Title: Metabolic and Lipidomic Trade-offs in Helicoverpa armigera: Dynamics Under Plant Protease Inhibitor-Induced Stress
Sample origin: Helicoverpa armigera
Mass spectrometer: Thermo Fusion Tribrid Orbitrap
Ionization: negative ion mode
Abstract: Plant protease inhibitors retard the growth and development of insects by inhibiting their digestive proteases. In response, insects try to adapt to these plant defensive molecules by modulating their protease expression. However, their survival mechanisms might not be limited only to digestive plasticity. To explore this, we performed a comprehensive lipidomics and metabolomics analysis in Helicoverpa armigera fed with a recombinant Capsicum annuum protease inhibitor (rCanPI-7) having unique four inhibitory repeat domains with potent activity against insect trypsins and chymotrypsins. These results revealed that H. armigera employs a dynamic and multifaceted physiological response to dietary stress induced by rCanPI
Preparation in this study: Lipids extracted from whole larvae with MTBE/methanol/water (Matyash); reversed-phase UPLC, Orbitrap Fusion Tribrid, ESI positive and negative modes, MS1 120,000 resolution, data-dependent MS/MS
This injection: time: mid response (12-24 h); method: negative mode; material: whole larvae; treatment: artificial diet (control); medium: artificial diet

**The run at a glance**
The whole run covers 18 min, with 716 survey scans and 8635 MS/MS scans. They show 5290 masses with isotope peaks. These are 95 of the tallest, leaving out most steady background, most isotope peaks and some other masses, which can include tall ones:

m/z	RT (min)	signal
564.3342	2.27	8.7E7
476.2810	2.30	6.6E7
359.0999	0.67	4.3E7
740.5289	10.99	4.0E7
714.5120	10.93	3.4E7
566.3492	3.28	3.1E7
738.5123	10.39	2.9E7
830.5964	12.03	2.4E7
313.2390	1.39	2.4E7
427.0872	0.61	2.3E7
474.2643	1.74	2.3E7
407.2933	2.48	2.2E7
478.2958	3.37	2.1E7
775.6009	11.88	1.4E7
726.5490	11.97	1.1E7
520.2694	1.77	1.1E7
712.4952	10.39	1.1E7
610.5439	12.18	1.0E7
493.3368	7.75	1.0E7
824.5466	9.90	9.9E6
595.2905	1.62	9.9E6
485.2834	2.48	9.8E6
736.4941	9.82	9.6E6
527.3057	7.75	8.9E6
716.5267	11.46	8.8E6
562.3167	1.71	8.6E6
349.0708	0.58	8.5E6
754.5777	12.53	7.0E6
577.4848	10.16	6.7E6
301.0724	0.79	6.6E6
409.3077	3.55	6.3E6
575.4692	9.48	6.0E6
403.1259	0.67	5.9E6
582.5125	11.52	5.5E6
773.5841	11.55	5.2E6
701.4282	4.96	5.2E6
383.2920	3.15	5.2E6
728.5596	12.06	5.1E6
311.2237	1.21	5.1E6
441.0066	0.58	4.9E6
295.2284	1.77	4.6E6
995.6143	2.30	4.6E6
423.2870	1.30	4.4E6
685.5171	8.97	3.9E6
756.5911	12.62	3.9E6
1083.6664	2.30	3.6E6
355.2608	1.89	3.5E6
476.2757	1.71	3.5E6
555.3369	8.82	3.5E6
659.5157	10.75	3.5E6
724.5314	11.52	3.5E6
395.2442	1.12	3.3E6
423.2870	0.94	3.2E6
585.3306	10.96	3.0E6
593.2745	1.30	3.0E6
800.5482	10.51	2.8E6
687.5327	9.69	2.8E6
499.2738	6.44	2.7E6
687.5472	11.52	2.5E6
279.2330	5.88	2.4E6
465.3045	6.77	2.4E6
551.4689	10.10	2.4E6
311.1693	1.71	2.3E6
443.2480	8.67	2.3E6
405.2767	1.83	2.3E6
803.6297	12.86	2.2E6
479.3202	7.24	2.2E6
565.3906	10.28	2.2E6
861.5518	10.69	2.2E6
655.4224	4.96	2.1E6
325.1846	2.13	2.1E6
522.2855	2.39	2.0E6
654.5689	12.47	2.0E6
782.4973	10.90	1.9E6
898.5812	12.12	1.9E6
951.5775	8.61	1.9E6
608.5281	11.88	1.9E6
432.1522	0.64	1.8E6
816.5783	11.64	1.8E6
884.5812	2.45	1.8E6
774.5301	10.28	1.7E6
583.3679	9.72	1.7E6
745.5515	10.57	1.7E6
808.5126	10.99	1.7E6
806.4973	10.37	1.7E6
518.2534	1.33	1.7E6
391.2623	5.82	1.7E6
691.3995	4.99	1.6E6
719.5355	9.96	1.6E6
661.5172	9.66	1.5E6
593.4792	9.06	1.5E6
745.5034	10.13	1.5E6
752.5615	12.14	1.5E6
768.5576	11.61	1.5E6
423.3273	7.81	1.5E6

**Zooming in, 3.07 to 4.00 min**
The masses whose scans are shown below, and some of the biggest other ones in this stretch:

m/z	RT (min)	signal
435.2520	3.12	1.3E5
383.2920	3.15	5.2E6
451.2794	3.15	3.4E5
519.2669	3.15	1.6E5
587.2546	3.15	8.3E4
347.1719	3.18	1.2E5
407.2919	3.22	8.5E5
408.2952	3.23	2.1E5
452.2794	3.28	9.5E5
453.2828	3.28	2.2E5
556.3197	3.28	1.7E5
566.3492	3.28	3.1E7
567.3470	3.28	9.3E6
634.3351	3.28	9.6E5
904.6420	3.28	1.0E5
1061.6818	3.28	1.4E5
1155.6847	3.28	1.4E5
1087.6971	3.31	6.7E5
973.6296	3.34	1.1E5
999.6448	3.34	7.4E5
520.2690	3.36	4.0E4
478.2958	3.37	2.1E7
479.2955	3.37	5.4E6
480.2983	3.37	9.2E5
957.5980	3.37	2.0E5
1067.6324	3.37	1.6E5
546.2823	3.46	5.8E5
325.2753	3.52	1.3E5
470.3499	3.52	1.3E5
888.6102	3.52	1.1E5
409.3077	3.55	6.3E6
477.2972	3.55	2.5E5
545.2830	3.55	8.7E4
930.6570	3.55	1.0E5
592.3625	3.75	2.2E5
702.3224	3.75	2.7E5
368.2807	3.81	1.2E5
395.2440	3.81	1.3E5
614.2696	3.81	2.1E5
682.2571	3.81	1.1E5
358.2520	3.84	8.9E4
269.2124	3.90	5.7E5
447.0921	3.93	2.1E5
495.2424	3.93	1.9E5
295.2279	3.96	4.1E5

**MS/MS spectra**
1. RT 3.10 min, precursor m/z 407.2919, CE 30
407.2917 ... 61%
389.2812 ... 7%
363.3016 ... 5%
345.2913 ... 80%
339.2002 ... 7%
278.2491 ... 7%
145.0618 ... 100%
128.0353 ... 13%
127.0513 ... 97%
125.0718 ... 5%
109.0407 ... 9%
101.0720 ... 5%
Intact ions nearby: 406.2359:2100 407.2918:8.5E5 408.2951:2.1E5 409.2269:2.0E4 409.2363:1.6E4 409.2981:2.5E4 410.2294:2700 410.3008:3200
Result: Ion formula C23H39N2O4-; adduct and structure open. (p = 1.00). Likely class: Carboxylic acids and derivatives.
Fragment ions: m/z 101.0720 C4H9N2O- | m/z 109.0407 C5H5N2O- | m/z 125.0718 C6H9N2O- | m/z 127.0513 C5H7N2O2- | m/z 128.0353 C5H6NO3- | m/z 145.0618 C5H9N2O3- | m/z 278.2491 C18H32NO- | m/z 345.2913 C22H37N2O- (loss of CH2O3) | m/z 363.3016 C22H39N2O2- (loss of CO2) | m/z 389.2812 C23H37N2O3- (loss of H2O) | m/z 407.2917 C23H39N2O4- (precursor)

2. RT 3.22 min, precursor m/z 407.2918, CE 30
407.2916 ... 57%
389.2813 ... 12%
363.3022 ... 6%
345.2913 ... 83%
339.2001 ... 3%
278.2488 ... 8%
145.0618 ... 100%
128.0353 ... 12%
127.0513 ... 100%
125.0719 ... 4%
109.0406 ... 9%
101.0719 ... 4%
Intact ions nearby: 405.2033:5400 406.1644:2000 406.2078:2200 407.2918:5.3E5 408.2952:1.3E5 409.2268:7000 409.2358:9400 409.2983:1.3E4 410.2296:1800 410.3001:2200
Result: Ion C23H39N2O4-, likely [M-H]- of C23H40N2O4; structure open. (p = 0.99). Likely class: Carboxylic acids and derivatives.
Fragment ions: m/z 101.0719 C4H9N2O- | m/z 109.0406 C5H5N2O- | m/z 127.0513 C5H7N2O2- | m/z 128.0353 C5H6NO3- | m/z 145.0618 C5H9N2O3- | m/z 278.2488 C18H32NO- | m/z 345.2913 C22H37N2O- (loss of CH2O3) | m/z 363.3022 C22H39N2O2- (loss of CO2) | m/z 389.2813 C23H37N2O3- (loss of H2O) | m/z 407.2916 C23H39N2O4- (precursor)

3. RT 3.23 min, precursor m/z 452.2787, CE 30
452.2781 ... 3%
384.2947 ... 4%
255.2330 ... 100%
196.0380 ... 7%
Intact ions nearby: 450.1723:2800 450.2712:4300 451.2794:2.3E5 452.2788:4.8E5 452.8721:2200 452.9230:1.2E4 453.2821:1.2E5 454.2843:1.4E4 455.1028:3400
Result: [M-H]- of LPE 16:0, C21H44NO7P (rule-based lipid annotation). The spectrum gives chain length, not branching or attachment site.
Fragment ions: m/z 196.0380 C5H11NO5P- | m/z 255.2330 C16H31O2- | m/z 452.2781 C21H43NO7P- (precursor)

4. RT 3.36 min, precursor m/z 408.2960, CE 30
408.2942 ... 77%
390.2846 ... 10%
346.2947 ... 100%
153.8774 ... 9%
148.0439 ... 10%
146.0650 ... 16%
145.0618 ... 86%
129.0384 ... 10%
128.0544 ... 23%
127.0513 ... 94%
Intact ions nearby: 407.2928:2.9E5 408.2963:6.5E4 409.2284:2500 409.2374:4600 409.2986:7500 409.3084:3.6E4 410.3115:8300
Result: Ion formula C23H39N2O4-; adduct and structure open. (p = 0.95) Likely class: Carboxylic acids and derivatives. The selected precursor is its M+1 isotope peak.

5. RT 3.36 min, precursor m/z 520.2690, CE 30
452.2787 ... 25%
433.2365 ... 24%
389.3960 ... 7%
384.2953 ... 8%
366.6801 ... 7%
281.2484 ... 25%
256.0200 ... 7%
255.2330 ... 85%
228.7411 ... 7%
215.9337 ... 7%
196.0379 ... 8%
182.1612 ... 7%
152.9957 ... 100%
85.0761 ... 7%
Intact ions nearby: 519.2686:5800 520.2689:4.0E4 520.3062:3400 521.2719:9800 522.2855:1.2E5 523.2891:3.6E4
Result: Tentatively the lipid LPS 18:2 (C24H44NO9P, [M-H]-). (p = 0.64).
Fragment ions: m/z 152.9957 C3H6O5P- | m/z 196.0379 C5H11NO5P- | m/z 255.2330 C16H31O2- | m/z 281.2484 C18H33O2- | m/z 433.2365 C21H38O7P- (loss of C3H5NO2)

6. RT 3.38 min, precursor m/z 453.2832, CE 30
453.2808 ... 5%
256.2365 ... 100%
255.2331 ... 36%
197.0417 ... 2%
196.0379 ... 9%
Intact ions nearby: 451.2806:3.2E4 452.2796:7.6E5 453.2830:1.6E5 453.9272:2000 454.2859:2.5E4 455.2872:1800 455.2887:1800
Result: Ion formula C21H43NO7P-; adduct and structure open. The selected precursor is its M+1 isotope peak.

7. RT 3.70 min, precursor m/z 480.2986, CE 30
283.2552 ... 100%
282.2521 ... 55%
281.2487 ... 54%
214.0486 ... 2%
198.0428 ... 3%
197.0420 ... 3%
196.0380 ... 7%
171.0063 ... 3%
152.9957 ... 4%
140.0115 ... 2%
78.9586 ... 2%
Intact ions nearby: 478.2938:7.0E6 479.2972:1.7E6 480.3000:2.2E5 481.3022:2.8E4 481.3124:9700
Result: Probably LPE 18:1, C23H46NO7P, as [M-H]-. The selected precursor is its M+2 isotope peak. (p = 0.89)

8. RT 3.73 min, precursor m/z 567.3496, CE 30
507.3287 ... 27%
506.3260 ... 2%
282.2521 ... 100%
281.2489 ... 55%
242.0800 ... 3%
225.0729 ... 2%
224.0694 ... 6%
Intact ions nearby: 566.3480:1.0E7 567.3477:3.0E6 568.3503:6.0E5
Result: Ion formula C27H53NO9P-; adduct and structure open. The selected precursor is its M+1 isotope peak.

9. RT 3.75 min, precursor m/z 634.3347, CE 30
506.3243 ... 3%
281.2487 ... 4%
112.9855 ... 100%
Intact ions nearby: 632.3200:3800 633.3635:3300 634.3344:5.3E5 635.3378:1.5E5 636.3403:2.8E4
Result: Best ion formula, uncertain: C28H54NNaO11P-. Another ion of the same compound would help confirm this. (p = 0.61).
Fragment ions: m/z 112.9855 C2H2NaO4- | m/z 281.2487 C18H33O2-

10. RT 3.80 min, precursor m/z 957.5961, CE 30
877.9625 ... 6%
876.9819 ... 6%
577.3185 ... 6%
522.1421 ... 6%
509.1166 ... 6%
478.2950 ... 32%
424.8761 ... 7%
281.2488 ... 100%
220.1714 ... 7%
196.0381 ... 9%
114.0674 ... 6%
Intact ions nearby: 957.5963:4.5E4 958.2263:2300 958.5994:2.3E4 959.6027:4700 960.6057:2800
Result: Best ion formula, uncertain: C46H91N2O14P2-. (p = 0.83). Likely class: Glycerophospholipids.
Fragment ions: m/z 196.0381 C5H11NO5P- | m/z 220.1714 C14H22NO- | m/z 281.2488 C18H33O2-

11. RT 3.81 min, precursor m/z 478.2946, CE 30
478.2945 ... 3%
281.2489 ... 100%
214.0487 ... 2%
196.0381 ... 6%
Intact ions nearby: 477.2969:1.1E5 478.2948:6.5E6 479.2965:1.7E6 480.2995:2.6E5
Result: Tentatively the lipid LPE 18:1 (C23H46NO7P, [M-H]-). (p = 0.56).
Fragment ions: m/z 196.0381 C5H11NO5P- | m/z 281.2489 C18H33O2- | m/z 478.2945 C23H45NO7P- (precursor)

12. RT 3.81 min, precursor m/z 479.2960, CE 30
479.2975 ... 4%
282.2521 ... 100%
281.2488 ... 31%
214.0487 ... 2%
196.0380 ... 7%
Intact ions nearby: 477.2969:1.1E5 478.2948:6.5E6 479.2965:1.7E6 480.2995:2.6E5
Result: Ion formula C23H45NO7P-; adduct and structure open. The selected precursor is its M+1 isotope peak.

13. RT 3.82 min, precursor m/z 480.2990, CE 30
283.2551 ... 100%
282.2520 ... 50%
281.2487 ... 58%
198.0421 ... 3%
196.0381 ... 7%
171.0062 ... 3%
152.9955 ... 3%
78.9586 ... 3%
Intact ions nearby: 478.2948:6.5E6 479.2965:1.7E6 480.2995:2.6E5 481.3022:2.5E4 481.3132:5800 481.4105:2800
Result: Probably LPE 18:1, C23H46NO7P, as [M-H]-. The selected precursor is its M+2 isotope peak. (p = 0.89)

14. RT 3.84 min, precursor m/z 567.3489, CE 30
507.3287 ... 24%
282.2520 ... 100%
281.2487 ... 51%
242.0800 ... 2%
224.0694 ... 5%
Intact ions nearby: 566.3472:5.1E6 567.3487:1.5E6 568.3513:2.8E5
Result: Ion formula C27H53NO9P-; adduct and structure open. The selected precursor is its M+1 isotope peak.

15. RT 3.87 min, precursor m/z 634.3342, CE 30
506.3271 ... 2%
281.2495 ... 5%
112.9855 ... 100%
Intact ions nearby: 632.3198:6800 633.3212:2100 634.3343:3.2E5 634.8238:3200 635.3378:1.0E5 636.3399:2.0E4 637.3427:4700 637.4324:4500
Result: Best ion formula, uncertain: C28H54NNaO11P-. Another ion of the same compound would help confirm this. (p = 0.73).
Fragment ions: m/z 112.9855 C2H2NaO4- | m/z 281.2495 C18H33O2-

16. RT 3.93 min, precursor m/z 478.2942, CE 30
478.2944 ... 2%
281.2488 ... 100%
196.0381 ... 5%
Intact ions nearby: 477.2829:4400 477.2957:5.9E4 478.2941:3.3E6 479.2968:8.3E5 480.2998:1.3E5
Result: Tentatively the lipid LPE 18:1 (C23H46NO7P, [M-H]-). (p = 0.56).
Fragment ions: m/z 196.0381 C5H11NO5P- | m/z 281.2488 C18H33O2- | m/z 478.2944 C23H45NO7P- (precursor)

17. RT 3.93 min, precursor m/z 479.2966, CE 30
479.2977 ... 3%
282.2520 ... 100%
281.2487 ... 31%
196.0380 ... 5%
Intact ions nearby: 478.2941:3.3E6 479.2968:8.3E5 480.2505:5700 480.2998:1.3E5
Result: Ion formula C23H45NO7P-; adduct and structure open. The selected precursor is its M+1 isotope peak.

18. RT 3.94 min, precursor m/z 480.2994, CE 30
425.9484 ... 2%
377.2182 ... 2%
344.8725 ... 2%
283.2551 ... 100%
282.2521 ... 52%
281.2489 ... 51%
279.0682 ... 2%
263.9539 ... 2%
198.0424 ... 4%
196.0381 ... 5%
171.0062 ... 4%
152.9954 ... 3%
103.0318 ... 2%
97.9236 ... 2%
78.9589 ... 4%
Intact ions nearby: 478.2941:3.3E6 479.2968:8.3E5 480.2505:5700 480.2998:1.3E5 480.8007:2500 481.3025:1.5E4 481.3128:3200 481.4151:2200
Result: Tentatively the lipid LPE 18:1 (C23H46NO7P, [M-H]-). The selected precursor is its M+2 isotope peak. (p = 0.51)

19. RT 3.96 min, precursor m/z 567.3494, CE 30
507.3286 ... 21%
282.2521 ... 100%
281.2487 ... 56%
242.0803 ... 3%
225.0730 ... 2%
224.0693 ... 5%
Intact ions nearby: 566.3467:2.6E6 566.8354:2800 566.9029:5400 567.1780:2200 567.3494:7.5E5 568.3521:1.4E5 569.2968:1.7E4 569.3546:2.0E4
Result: Ion formula C27H53NO9P-; adduct and structure open. The selected precursor is its M+1 isotope peak.

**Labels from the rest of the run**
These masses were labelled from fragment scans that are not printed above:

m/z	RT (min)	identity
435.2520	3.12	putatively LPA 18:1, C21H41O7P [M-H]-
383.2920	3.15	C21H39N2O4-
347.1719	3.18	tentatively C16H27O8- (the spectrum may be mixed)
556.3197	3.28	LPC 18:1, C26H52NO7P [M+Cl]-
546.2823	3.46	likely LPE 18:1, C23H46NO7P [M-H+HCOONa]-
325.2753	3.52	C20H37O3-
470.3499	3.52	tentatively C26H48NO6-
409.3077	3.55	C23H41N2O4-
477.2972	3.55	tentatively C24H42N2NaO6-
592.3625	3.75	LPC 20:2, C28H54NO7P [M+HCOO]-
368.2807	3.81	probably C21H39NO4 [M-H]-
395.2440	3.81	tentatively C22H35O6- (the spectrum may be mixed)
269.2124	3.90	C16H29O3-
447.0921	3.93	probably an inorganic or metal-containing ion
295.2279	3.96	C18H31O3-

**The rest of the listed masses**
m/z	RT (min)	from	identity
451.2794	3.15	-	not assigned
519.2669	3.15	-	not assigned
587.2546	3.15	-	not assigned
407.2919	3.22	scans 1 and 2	probably C23H40N2O4 [M-H]-
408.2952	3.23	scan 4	perhaps an isotope peak of C23H39N2O4-
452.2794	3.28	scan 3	LPE 16:0, C21H44NO7P [M-H]-
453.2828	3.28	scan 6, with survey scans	probably an isotope peak of 452.2794
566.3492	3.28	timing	probably [M+HCOO]- of the molecule that gives 556.3197 (LPC 18:1)
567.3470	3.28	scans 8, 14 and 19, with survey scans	probably an isotope peak of 566.3492
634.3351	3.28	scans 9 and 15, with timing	tentatively C28H54NNaO11P-, though it may just be [M+CF3COO]- of the molecule that gives 556.3197 (LPC 18:1)
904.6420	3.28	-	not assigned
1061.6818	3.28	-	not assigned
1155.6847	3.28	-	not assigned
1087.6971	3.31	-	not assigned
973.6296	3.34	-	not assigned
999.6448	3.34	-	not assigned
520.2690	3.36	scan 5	tentatively LPS 18:2, C24H44NO9P [M-H]-
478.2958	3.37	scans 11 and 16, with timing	probably [M-H]- of the molecule that gives 546.2823 (likely LPE 18:1)
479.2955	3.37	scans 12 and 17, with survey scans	probably an isotope peak of 478.2958
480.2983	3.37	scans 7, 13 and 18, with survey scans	probably an isotope peak of 478.2958
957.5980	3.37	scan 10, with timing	probably [2M-H]- of the molecule that gives 546.2823 (likely LPE 18:1)
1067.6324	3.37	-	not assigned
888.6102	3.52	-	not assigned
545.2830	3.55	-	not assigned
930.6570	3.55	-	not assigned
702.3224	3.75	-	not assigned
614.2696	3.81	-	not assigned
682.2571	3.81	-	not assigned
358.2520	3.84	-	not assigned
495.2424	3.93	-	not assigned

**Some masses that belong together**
- At 3.28 min, 2 masses probably come from one molecule, LPC 18:1 (C26H52NO7P): 556.3197 [M+Cl]- and 566.3492 [M+HCOO]-.
- At 3.46 min, 3 masses probably come from one molecule, likely LPE 18:1 (C23H46NO7P): 546.2823 [M-H+HCOONa]-, 478.2958 [M-H]- and 957.5980 [2M-H]-.